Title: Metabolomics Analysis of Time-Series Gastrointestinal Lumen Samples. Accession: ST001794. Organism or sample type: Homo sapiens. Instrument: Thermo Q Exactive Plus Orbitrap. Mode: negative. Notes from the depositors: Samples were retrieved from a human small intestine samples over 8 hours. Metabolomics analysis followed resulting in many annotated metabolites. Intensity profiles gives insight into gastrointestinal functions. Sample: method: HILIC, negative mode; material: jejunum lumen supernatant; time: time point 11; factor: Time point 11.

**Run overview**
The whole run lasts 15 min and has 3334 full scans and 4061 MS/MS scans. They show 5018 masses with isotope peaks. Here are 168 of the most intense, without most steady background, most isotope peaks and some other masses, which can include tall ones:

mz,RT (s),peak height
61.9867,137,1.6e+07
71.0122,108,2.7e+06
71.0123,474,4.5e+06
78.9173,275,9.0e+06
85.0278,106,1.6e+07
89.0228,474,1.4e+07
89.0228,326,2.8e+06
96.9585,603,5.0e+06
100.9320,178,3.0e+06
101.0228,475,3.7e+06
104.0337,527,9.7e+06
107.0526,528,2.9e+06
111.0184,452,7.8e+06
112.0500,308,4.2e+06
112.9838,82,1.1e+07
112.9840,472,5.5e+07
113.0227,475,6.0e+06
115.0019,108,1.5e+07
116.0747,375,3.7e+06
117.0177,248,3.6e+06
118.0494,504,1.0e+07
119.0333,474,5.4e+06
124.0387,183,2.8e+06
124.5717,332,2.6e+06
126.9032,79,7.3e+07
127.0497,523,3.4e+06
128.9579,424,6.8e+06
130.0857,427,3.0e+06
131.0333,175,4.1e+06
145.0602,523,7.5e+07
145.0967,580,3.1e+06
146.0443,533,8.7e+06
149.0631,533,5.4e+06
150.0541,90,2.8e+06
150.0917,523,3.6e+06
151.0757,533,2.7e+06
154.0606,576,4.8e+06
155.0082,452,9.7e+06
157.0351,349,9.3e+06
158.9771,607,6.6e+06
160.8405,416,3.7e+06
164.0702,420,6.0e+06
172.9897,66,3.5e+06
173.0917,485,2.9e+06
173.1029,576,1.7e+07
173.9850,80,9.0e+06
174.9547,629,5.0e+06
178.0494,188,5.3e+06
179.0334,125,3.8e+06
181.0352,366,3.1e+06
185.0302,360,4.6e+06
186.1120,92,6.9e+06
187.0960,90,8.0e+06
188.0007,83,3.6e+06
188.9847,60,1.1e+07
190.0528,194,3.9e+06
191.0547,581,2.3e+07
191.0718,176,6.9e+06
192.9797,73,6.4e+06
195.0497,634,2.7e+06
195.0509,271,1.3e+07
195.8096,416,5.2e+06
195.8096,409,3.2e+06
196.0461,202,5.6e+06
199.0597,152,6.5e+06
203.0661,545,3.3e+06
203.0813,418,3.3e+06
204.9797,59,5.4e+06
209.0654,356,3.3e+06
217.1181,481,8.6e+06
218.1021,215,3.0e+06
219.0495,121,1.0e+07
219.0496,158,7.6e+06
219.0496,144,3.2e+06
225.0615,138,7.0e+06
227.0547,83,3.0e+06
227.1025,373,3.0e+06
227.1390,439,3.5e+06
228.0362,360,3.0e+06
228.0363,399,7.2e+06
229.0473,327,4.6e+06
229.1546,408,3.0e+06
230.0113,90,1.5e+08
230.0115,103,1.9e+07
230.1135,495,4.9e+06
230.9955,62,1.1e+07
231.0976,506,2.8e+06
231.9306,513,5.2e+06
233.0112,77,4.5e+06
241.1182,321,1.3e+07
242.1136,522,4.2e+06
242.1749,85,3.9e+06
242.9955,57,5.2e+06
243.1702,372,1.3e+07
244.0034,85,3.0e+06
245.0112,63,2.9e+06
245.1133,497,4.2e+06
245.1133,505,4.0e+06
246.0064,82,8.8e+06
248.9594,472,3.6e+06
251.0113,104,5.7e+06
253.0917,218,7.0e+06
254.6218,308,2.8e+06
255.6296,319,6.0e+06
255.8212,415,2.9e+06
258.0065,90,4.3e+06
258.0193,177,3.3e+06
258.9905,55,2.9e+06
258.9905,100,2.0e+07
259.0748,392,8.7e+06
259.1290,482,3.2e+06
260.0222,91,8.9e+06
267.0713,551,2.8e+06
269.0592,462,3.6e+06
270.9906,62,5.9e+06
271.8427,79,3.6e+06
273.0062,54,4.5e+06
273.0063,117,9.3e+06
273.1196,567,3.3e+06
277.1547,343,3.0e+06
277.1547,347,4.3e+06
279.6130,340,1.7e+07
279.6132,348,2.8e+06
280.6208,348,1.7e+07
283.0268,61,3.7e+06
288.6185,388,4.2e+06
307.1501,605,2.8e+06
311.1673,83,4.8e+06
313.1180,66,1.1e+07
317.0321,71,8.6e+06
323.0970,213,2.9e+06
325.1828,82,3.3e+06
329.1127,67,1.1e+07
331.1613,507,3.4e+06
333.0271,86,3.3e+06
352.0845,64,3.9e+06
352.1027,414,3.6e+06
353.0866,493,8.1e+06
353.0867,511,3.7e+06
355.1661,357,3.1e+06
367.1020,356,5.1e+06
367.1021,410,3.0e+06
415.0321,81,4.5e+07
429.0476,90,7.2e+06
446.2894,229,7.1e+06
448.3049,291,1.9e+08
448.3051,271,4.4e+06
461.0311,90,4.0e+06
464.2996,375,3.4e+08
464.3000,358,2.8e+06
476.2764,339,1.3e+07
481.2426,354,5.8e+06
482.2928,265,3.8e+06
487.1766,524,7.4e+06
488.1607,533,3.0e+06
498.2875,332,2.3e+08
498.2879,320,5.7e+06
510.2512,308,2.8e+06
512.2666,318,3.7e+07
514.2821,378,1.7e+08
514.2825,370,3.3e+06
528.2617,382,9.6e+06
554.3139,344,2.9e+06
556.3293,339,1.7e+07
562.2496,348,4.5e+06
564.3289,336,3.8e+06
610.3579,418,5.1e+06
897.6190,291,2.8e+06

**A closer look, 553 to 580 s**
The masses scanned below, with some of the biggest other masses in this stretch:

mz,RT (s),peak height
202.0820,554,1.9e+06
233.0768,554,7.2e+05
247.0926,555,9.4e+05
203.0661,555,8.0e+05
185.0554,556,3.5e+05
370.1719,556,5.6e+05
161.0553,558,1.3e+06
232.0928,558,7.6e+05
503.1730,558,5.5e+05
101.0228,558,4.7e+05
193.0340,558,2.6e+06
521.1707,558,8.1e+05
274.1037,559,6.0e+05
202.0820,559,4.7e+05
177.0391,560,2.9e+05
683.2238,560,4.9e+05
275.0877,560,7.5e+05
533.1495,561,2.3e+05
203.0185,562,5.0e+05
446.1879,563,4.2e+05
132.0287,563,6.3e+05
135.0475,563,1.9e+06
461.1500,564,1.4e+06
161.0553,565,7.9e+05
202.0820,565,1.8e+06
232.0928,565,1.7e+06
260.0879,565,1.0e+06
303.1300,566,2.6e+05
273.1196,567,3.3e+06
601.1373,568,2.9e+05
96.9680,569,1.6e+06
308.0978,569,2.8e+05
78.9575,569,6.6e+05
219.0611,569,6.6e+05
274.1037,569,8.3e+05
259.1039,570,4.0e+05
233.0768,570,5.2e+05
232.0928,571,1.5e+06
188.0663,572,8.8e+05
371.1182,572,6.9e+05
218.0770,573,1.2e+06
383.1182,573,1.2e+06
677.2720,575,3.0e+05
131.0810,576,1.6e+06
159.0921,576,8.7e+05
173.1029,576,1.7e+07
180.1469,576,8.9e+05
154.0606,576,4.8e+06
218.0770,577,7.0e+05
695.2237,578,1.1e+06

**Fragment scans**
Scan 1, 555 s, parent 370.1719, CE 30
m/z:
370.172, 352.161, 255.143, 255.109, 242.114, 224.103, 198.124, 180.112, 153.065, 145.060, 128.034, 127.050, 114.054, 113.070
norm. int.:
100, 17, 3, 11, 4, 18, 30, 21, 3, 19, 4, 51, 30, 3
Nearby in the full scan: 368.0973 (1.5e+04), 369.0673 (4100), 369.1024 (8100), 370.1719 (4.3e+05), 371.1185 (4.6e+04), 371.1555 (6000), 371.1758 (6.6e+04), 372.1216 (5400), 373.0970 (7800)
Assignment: Tentatively Gln-Pro-Gln, NC(=O)CCC(N)C(=O)N1CCCC1C(=O)NC(CCC(N)=O)C(=O)O or a related isomer (C15H25N5O6, [M-H]-). Confidence 0.51.
Assigned peaks: 113.070 C5H9N2O-; 114.054 C5H8NO2-; 127.050 C5H7N2O2-; 128.034 C5H6NO3-; 145.060 C5H9N2O3-; 153.065 C7H9N2O2-; 180.112 C9H14N3O- (loss of C6H10N2O5); 198.124 C9H16N3O2- (loss of C6H8N2O4); 255.143 C11H19N4O3- (loss of C4H5NO3); 352.161 C15H22N5O5- (loss of H2O); 370.172 precursor
Structure candidates for C15H25N5O6 [M-H]-, most likely first: Gln-Pro-Gln, NC(=O)CCC(N)C(=O)N1CCCC1C(=O)NC(CCC(N)=O)C(=O)O (0.28); Pro-Gln-Gln, NC(=O)CCC(NC(=O)C(CCC(N)=O)NC(=O)C1CCCN1)C(=O)O (0.03); not listed (0.69)

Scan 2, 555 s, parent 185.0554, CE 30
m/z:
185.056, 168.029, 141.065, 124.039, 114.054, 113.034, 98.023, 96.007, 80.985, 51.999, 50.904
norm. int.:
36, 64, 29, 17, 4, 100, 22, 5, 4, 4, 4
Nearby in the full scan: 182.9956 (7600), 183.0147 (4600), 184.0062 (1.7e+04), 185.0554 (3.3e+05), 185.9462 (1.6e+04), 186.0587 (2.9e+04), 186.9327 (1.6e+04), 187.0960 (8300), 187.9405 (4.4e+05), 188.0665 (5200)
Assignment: Best ion formula, uncertain: C7H9N2O4-. Confidence 0.82. Class: Carboxylic acids and derivatives. May be an in-source fragment.
Assigned peaks: 96.007 C4H2NO2- (loss of C3H7NO2); 98.023 C4H4NO2- (loss of C3H5NO2); 113.034 C4H5N2O2- (loss of C3H4O2); 114.054 C5H8NO2- (loss of C2HNO2); 124.039 C6H6NO2- (loss of CH3NO2); 141.065 C6H9N2O2- (loss of CO2); 168.029 C7H6NO4- (loss of NH3); 185.056 precursor

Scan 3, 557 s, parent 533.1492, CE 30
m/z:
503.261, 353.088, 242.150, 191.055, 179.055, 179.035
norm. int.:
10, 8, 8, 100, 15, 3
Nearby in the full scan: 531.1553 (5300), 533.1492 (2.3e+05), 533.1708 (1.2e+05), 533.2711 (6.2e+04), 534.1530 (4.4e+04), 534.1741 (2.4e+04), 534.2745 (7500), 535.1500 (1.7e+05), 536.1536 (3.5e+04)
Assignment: Ion C22H29O15-, likely [M-H]- of C22H30O15; structure open. Confidence 0.89.
Assigned peaks: 179.055 C6H11O6-; 191.055 C7H11O6-; 353.088 C9H21O14- (loss of C13H8O)

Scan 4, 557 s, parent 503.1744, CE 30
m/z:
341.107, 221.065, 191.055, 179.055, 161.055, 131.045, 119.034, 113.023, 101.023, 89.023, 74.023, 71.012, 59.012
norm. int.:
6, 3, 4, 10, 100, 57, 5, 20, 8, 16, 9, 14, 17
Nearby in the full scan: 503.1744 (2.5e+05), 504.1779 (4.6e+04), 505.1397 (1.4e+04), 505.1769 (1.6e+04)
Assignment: By mass alone: 89.023 C3H5O3-, 74.023 C2H4NO2-, 71.012 C3H3O2-, 59.012 C2H3O2-. Commonly read as 89.023 (lactate), though other structures fit. No formula scored well. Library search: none.

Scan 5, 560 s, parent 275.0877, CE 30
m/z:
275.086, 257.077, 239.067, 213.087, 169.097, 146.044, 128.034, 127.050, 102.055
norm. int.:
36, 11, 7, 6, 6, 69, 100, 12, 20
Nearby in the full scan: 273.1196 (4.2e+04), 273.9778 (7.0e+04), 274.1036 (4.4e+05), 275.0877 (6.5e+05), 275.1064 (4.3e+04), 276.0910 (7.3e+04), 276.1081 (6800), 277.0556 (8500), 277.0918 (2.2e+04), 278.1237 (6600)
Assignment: Composition C10H15N2O7-; not identified further. Confidence 1.00.
Assigned peaks: 102.055 C4H8NO2- (loss of C6H7NO5); 127.050 C5H7N2O2- (loss of C5H8O5); 128.034 C5H6NO3- (loss of C5H9NO4); 146.044 C5H8NO4- (loss of C5H7NO3); 169.097 C8H13N2O2- (loss of C2H2O5); 213.087 C9H13N2O4- (loss of CH2O3); 257.077 C10H13N2O6- (loss of H2O); 275.086 precursor

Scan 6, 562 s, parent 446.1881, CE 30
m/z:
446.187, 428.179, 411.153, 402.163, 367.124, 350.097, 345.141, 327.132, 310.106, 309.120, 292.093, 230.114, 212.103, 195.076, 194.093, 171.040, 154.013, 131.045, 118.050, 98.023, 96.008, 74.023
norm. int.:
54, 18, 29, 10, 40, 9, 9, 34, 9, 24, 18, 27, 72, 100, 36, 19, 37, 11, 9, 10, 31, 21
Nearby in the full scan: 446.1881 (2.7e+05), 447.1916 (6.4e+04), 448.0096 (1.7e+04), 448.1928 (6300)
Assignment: Ion C17H28N5O9-, likely [M-H]- of C17H29N5O9; structure open. Confidence 0.97.
Assigned peaks: 74.023 C2H4NO2-; 96.008 C4H2NO2-; 98.023 C4H4NO2-; 118.050 C4H8NO3-; 131.045 C4H7N2O3-; 154.013 C6H4NO4-; 171.040 C6H7N2O4-; 194.093 C9H12N3O2-; 195.076 C9H11N2O3-; 212.103 C9H14N3O3-; 350.097 C15H16N3O7-; 367.124 C15H19N4O7-; 446.187 precursor

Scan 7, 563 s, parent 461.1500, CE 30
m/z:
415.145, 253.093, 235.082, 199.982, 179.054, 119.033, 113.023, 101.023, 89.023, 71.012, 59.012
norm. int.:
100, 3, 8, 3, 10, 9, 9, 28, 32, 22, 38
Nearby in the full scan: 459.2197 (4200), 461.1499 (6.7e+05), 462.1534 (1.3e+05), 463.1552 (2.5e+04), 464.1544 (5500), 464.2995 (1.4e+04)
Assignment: Composition C16H29O15-; not identified further. Confidence 0.99. Class: Glycerolipids.
Assigned peaks: 59.012 C2H3O2-; 71.012 C3H3O2-; 89.023 C3H5O3-; 101.023 C4H5O3-; 113.023 C5H5O3-; 119.033 C4H7O4-; 179.054 C6H11O6-; 235.082 C9H15O7-; 415.145 C15H27O13- (loss of CH2O2)

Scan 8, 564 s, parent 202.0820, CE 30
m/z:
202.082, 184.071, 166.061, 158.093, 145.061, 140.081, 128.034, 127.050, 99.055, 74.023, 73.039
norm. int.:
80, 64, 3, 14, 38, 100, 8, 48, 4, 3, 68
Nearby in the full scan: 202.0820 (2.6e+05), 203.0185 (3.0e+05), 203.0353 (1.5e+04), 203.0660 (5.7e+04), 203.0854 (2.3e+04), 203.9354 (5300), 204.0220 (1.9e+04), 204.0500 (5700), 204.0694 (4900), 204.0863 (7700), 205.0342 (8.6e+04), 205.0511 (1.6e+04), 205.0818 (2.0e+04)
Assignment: Level 2: Glycyl-L-glutamine | C7H13N3O4 | [M-H]- | N=C(O)CCC(N=C(O)CN)C(=O)O.
Assigned peaks: 73.039 C2H5N2O- (loss of C5H7NO3); 74.023 C2H4NO2- glycinate; 99.055 C4H7N2O- (loss of C3H5NO3); 127.050 C5H7N2O2- (loss of C2H5NO2); 128.034 C5H6NO3- (loss of C2H6N2O); 140.081 C6H10N3O- (loss of CH2O3); 145.061 C5H9N2O3- (loss of C2H3NO); 158.093 C6H12N3O2- (loss of CO2); 166.061 C7H8N3O2- (loss of 2 H2O); 184.071 C7H10N3O3- (loss of H2O); 202.082 precursor

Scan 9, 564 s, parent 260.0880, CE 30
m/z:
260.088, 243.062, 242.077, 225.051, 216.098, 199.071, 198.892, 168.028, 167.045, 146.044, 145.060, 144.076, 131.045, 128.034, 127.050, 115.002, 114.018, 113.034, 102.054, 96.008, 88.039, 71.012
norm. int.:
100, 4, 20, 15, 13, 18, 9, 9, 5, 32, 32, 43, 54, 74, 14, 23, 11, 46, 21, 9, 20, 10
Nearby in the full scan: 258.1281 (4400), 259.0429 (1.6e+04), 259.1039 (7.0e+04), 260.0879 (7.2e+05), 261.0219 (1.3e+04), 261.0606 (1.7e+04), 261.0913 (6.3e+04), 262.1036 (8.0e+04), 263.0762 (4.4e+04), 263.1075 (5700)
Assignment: Ion C9H14N3O6-, likely [M-H]- of C9H15N3O6; structure open. Confidence 1.00.
Assigned peaks: 71.012 C3H3O2- (loss of C6H11N3O4); 88.039 C3H6NO2- (loss of C6H8N2O4); 96.008 C4H2NO2- (loss of C5H12N2O4); 102.054 C4H8NO2- (loss of C5H6N2O4); 113.034 C4H5N2O2- (loss of C5H9NO4); 114.018 C4H4NO3- (loss of C5H10N2O3); 115.002 C4H3O4- (loss of C5H11N3O2); 127.050 C5H7N2O2- (loss of C4H7NO4); 128.034 C5H6NO3- (loss of C4H8N2O3); 131.045 C4H7N2O3- (loss of C5H7NO3); 144.076 C5H10N3O2- (loss of C4H4O4); 145.060 C5H9N2O3- (loss of C4H5NO3); 146.044 C5H8NO4- (loss of C4H6N2O2); 167.045 C7H7N2O3- (loss of C2H7NO3); 168.028 C7H6NO4- (loss of C2H8N2O2); 199.071 C8H11N2O4- (loss of CH3NO2); 216.098 C8H14N3O4- (loss of CO2); 225.051 C9H9N2O5- (loss of H2O + NH3); 242.077 C9H12N3O5- (loss of H2O); 260.088 precursor
Structure candidates for C9H15N3O6 [M-H]-, most likely first: Gly-Gly-Glu, NCC(=O)NCC(=O)NC(CCC(=O)O)C(=O)O (0.06); Asn-Glu, NC(=O)CC(N)C(=O)NC(CCC(=O)O)C(=O)O (0.04); not listed (0.90)

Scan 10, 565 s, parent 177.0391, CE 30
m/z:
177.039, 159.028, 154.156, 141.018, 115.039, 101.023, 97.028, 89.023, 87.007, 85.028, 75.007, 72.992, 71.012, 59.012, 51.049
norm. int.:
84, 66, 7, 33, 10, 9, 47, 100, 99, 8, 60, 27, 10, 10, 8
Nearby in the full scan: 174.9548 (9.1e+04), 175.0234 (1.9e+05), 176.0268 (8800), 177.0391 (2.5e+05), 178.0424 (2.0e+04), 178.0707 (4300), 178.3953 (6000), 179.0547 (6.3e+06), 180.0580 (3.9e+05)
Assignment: Composition C6H9O6-; not identified further. Confidence 0.92.
Assigned peaks: 59.012 C2H3O2- (loss of C4H6O4); 71.012 C3H3O2- (loss of C3H6O4); 72.992 C2HO3- (loss of C4H8O3); 75.007 C2H3O3- (loss of C4H6O3); 85.028 C4H5O2- (loss of C2H4O4); 87.007 C3H3O3- (loss of C3H6O3); 89.023 C3H5O3- (loss of C3H4O3); 97.028 C5H5O2- (loss of CH4O4); 101.023 C4H5O3- (loss of C2H4O3); 115.039 C5H7O3- (loss of CH2O3); 141.018 C6H5O4- (loss of 2 H2O); 159.028 C6H7O5- (loss of H2O); 177.039 precursor

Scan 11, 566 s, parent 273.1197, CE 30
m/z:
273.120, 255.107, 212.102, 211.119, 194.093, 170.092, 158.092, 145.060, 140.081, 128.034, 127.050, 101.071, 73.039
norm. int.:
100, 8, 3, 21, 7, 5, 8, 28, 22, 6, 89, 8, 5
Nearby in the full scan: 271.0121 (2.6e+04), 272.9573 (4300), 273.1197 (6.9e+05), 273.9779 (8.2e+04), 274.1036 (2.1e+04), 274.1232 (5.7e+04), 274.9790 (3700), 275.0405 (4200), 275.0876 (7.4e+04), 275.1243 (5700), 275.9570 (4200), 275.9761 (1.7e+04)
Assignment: Composition C10H17N4O5-; not identified further. Confidence 1.00. Class: Carboxylic acids and derivatives.
Assigned peaks: 73.039 C2H5N2O-; 101.071 C4H9N2O- (loss of C6H8N2O4); 127.050 C5H7N2O2- (loss of C5H10N2O3); 128.034 C5H6NO3- (loss of C5H11N3O2); 140.081 C6H10N3O- (loss of C4H7NO4); 145.060 C5H9N2O3- (loss of C5H8N2O2); 158.092 C6H12N3O2- (loss of C4H5NO3); 170.092 C7H12N3O2- (loss of C3H5NO3); 194.093 C9H12N3O2- (loss of CH5NO3); 211.119 C9H15N4O2- (loss of CH2O3); 255.107 C10H15N4O4- (loss of H2O); 273.120 precursor

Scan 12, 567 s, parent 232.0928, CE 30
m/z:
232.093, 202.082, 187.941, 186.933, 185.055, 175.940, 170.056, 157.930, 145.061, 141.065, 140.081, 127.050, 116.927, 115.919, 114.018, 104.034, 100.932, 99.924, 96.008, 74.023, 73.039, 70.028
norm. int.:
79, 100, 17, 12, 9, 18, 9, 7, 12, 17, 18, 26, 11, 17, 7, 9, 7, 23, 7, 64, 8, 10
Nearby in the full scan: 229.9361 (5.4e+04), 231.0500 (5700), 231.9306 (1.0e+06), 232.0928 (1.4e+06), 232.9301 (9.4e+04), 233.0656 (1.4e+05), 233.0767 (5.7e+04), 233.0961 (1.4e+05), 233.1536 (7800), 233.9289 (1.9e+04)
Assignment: Ion C8H14N3O5-, likely [M-H]- of C8H15N3O5; structure open. Confidence 0.99.
Assigned peaks: 70.028 C3H4NO- (loss of C5H10N2O4); 73.039 C2H5N2O- (loss of C6H9NO4); 74.023 C2H4NO2- (loss of C6H10N2O3); 96.008 C4H2NO2- (loss of C4H12N2O3); 104.034 C3H6NO3- (loss of C5H8N2O2); 114.018 C4H4NO3- (loss of C4H10N2O2); 127.050 C5H7N2O2- (loss of C3H7NO3); 140.081 C6H10N3O- (loss of C2H4O4); 141.065 C6H9N2O2- (loss of C2H5NO3); 145.061 C5H9N2O3- (loss of C3H5NO2); 170.056 C6H8N3O3- (loss of C2H6O2); 185.055 C7H9N2O4- (loss of CH5NO); 202.082 C7H12N3O4- (loss of CH2O); 232.093 precursor
Structure candidates for C8H15N3O5 [M-H]-, most likely first: Glutaminyl-serine, NC(=O)CCC(N)C(=O)NC(CO)C(=O)O (0.28); not listed (0.72)

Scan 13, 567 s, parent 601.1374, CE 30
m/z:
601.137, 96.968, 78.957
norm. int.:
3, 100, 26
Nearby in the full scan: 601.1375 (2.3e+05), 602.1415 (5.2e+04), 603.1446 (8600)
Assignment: Best ion formula, uncertain: C23H30NaO17-. Another ion of the same compound would help confirm this. Some main peaks are unassigned, so the spectrum may be mixed.

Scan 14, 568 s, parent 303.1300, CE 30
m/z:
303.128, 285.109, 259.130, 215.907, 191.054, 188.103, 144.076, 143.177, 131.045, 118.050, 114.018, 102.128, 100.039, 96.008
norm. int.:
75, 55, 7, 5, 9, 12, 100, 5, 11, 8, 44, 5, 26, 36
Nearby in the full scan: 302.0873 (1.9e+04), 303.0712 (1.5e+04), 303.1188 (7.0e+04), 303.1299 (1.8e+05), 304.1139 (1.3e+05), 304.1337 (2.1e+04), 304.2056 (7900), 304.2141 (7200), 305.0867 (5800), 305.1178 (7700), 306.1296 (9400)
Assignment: Ion C11H19N4O6-, likely [M-H]- of C11H20N4O6; structure open. Confidence 0.94.
Assigned peaks: 96.008 C4H2NO2-; 100.039 C4H6NO2-; 102.128 C6H16N-; 114.018 C4H4NO3- (loss of C7H15N3O3); 118.050 C4H8NO3- (loss of C7H11N3O3); 131.045 C4H7N2O3- (loss of C7H12N2O3); 144.076 C5H10N3O2- (loss of C6H9NO4); 188.103 C7H14N3O3- (loss of C4H5NO3); 303.128 precursor
Structure candidates for C11H20N4O6 [M-H]-, most likely first: Thr-Ala-Asn, CC(NC(=O)C(N)C(C)O)C(=O)NC(CC(N)=O)C(=O)O (0.17); Ala-Thr-Asn, CC(N)C(=O)NC(C(=O)NC(CC(N)=O)C(=O)O)C(C)O (0.08); not listed (0.75)

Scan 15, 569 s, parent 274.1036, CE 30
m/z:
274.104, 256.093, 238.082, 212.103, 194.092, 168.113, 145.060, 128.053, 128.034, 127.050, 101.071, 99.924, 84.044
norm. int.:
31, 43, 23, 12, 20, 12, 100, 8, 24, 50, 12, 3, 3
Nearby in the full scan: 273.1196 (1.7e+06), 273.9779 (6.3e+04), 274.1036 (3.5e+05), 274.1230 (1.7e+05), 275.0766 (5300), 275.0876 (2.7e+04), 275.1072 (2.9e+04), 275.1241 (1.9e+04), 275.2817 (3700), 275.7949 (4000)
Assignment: C10H17N3O6, seen as [M-H]-. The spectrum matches gamma-Glutamylglutamine, NC(=O)CCC(NC(=O)CCC(N)C(=O)O)C(=O)O (MSI level 2). Alternative with the same formula: Glu-Gln (NC(=O)CCC(NC(=O)C(N)CCC(=O)O)C(=O)O).
Assigned peaks: 84.044 C4H6NO- (loss of C6H10N2O5); 101.071 C4H9N2O- (loss of C6H7NO5); 127.050 C5H7N2O2- (loss of C5H9NO4); 128.034 C5H6NO3- (loss of C5H10N2O3); 145.060 C5H9N2O3- (loss of C5H7NO3); 194.092 C9H12N3O2- (loss of CH4O4); 212.103 C9H14N3O3- (loss of CH2O3); 238.082 C10H12N3O4- (loss of 2 H2O); 256.093 C10H14N3O5- (loss of H2O); 274.104 precursor

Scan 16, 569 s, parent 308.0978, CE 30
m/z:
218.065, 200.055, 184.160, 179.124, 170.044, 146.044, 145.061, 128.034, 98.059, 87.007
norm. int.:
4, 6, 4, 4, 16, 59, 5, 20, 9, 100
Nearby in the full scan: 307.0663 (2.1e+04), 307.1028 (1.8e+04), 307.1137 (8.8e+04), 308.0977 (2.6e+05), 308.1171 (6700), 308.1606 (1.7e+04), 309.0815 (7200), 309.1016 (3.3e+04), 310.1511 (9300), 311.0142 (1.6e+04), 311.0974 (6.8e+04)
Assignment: [M-H]- of C11H19NO9; best candidate, uncertain: N-acetylneuraminate, CC(=O)NC1C(O)CC(O)(C(=O)O)OC1C(O)C(O)CO. Confidence 0.52.
Assigned peaks: 87.007 C3H3O3-; 98.059 C5H8NO-; 128.034 C5H6NO3- (loss of C6H12O6); 146.044 C5H8NO4- (loss of C6H10O5); 170.044 C7H8NO4- (loss of C4H10O5); 200.055 C8H10NO5- (loss of C3H8O4); 218.065 C8H12NO6- (loss of C3H6O3)
Structure candidates for C11H19NO9 [M-H]-, most likely first: N-acetylneuraminate, CC(=O)NC1C(O)CC(O)(C(=O)O)OC1C(O)C(O)CO (0.52); Aceneuramic acid, CC(=O)NC(C(O)CC(=O)C(=O)O)C(O)C(O)C(O)CO (0.15); 3-acetyl-5-amino-4,6,7,8,9-pentahydroxy-2-oxononanoic acid, CC(=O)C(C(=O)C(=O)O)C(O)C(N)C(O)C(O)C(O)CO (0.09); NC(CCC(=O)O)C(=O)OC(C=O)C(O)C(O)C(O)CO (0.06); not listed (0.18)

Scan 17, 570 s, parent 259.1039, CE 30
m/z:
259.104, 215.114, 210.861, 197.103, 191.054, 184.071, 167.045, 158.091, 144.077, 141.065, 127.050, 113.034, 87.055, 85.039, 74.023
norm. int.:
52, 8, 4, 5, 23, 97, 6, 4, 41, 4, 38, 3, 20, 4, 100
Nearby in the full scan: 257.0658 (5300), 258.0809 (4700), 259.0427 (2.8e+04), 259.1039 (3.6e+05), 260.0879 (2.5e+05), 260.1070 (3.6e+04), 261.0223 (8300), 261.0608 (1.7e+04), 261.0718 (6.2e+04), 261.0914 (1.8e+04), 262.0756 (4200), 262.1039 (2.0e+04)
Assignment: Ion C9H15N4O5-, likely [M-H]- of C9H16N4O5; structure open. Confidence 0.99. Class: Carboxylic acids and derivatives.
Assigned peaks: 74.023 C2H4NO2- (loss of C7H11N3O3); 87.055 C3H7N2O- (loss of C6H8N2O4); 127.050 C5H7N2O2- (loss of C4H8N2O3); 141.065 C6H9N2O2- (loss of C3H6N2O3); 144.077 C5H10N3O2- (loss of C4H5NO3); 158.091 C6H12N3O2- (loss of C3H3NO3); 167.045 C7H7N2O3- (loss of C2H8N2O2); 184.071 C7H10N3O3- (loss of C2H5NO2); 197.103 C8H13N4O2- (loss of CH2O3); 215.114 C8H15N4O3- (loss of CO2); 259.104 precursor
Structure candidates for C9H16N4O5 [M-H]-, most likely first: Gln-Gly-Gly, NC(=O)CCC(N)C(=O)NCC(=O)NCC(=O)O (0.07); Gly-Gln-Gly, NCC(=O)NC(CCC(N)=O)C(=O)NCC(=O)O (0.04); not listed (0.89)

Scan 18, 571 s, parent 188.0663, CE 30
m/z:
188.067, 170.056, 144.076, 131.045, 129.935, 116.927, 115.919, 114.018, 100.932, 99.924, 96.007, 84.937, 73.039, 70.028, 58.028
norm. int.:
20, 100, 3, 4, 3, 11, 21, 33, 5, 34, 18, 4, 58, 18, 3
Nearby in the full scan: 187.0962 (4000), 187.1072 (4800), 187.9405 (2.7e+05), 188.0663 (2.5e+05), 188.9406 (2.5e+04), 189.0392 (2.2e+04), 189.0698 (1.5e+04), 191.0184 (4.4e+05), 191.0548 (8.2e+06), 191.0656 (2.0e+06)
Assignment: Composition C6H10N3O4-; not identified further. May be an in-source fragment. Confidence 0.94.
Assigned peaks: 70.028 C3H4NO- (loss of C3H6N2O3); 73.039 C2H5N2O- (loss of C4H5NO3); 96.007 C4H2NO2- (loss of C2H8N2O2); 114.018 C4H4NO3- (loss of C2H6N2O); 131.045 C4H7N2O3- (loss of C2H3NO); 170.056 C6H8N3O3- (loss of H2O); 188.067 precursor

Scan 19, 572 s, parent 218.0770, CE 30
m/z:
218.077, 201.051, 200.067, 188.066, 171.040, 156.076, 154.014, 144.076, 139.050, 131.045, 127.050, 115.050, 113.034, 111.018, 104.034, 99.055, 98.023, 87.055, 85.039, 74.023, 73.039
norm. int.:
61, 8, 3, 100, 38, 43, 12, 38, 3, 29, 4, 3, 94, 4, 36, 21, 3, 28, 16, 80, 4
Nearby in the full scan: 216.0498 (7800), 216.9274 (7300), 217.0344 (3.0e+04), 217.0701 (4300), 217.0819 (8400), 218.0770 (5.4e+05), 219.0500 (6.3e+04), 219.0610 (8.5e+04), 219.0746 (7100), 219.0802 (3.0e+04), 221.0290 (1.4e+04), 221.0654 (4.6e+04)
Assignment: Ion C7H12N3O5-, likely [M-H]- of C7H13N3O5; structure open. Confidence 1.00.
Assigned peaks: 74.023 C2H4NO2- (loss of C5H8N2O3); 85.039 C3H5N2O- (loss of C4H7NO4); 87.055 C3H7N2O- (loss of C4H5NO4); 99.055 C4H7N2O- (loss of C3H5NO4); 104.034 C3H6NO3- (loss of C4H6N2O2); 111.018 C4H3N2O2- (loss of C3H9NO3); 113.034 C4H5N2O2- (loss of C3H7NO3); 127.050 C5H7N2O2- (loss of C2H5NO3); 131.045 C4H7N2O3- (loss of C3H5NO2); 144.076 C5H10N3O2- (loss of C2H2O3); 154.014 C6H4NO4-; 156.076 C6H10N3O2- (loss of CH2O3); 171.040 C6H7N2O4- (loss of CH5NO); 188.066 C6H10N3O4- (loss of CH2O); 201.051 C7H9N2O5- (loss of NH3); 218.077 precursor
Structure candidates for C7H13N3O5 [M-H]-, most likely first: Gly-Gly-Ser, NCC(=O)NCC(=O)NC(CO)C(=O)O (0.35); Asparaginyl-Serine, NC(=O)CC(N)C(=O)NC(CO)C(=O)O (0.05); not listed (0.60)

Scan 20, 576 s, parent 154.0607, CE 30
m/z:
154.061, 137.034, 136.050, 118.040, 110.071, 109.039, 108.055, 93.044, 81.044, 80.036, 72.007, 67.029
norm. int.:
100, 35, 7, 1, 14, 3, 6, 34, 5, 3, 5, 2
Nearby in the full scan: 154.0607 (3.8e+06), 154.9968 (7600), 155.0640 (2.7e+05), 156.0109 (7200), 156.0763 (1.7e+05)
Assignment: histidine, C6H9N3O2, [M-H]-, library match (level 2). SMILES C(c1c[nH]cn1)C(N)C(=O)O.
Assigned peaks: 67.029 C3H3N2- (loss of C3H5NO2); 72.007 C2H2NO2- (loss of C4H6N2); 81.044 C4H5N2- (loss of C2H3NO2); 93.044 C5H5N2- (loss of CH3NO2); 108.055 C5H6N3- (loss of CH2O2); 109.039 C5H5N2O- (loss of CH3NO); 110.071 C5H8N3- (loss of CO2); 118.040 C6H4N3- (loss of 2 H2O); 136.050 C6H6N3O- (loss of H2O); 137.034 C6H5N2O2- (loss of NH3); 154.061 precursor

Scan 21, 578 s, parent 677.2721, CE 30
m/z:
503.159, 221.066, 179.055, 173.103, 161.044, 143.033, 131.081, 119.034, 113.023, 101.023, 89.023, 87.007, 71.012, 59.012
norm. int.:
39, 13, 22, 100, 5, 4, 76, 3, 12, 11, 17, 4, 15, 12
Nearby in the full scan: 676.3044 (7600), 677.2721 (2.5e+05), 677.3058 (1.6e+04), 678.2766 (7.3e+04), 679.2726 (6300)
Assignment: By mass alone: 113.023 C5H5O3-, 89.023 C3H5O3-, 71.012 C3H3O2-, 59.012 C2H3O2-. Commonly read as 89.023 (lactate), though other structures fit. Candidate ion formulas, none certain: C29H45N2O16-, score 0.23. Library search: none.

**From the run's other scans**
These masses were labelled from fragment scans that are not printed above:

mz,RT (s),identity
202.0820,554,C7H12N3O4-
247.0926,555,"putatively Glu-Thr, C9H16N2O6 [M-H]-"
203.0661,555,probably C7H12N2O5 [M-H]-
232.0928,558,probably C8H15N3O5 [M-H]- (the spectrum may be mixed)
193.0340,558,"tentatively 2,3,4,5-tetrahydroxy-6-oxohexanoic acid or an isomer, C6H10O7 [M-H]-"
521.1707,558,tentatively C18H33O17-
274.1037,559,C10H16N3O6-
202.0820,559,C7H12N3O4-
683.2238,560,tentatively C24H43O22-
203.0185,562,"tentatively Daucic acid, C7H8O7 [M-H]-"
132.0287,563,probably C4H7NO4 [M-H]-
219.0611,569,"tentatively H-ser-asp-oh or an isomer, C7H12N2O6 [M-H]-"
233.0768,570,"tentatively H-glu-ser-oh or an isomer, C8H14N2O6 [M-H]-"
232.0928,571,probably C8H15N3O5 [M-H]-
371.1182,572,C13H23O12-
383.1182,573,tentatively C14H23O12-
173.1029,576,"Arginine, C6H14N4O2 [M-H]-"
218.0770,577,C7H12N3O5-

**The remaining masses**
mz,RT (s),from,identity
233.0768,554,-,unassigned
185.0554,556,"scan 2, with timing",probably [M-H-H2O]- of the molecule that gives 203.0661 (C7H12N2O5)
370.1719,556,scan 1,"tentatively Gln-Pro-Gln or an isomer, C15H25N5O6 [M-H]-"
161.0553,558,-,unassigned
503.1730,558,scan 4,unassigned
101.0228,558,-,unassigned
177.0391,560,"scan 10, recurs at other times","C6H9O6- (perhaps background, or a peak's tail)"
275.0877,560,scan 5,C10H15N2O7-
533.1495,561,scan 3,probably C22H30O15 [M-H]-
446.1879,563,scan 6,probably C17H29N5O9 [M-H]-
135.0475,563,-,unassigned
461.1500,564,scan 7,C16H29O15-
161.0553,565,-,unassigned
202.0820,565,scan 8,"putatively Glycyl-L-glutamine, C7H13N3O4 [M-H]-"
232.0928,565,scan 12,probably C8H15N3O5 [M-H]-
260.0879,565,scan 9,probably C9H15N3O6 [M-H]-
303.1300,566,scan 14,probably C11H20N4O6 [M-H]-
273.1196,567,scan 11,C10H17N4O5-
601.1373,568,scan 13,tentatively C23H30NaO17- (the spectrum may be mixed)
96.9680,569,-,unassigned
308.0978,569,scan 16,"tentatively N-acetylneuraminate, C11H19NO9 [M-H]-"
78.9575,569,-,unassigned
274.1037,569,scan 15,"putatively gamma-Glutamylglutamine or an isomer, C10H17N3O6 [M-H]-"
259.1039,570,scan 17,probably C9H16N4O5 [M-H]-
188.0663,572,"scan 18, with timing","C6H10N3O4-, probably an in-source fragment of the molecule that gives 218.0770 (C7H13N3O5)"
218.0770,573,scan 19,probably C7H13N3O5 [M-H]-
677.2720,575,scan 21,unassigned
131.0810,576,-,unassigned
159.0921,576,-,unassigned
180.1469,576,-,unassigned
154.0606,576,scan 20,"putatively histidine, C6H9N3O2 [M-H]-"
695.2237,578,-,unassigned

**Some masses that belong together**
- At 555 s, 2 masses probably come from one molecule, C7H12N2O5: 203.0661 [M-H]- and 185.0554 [M-H-H2O]-.
- At 573 s, 2 masses probably come from one molecule, C7H13N3O5: 218.0770 [M-H]- and 188.0663 fragment.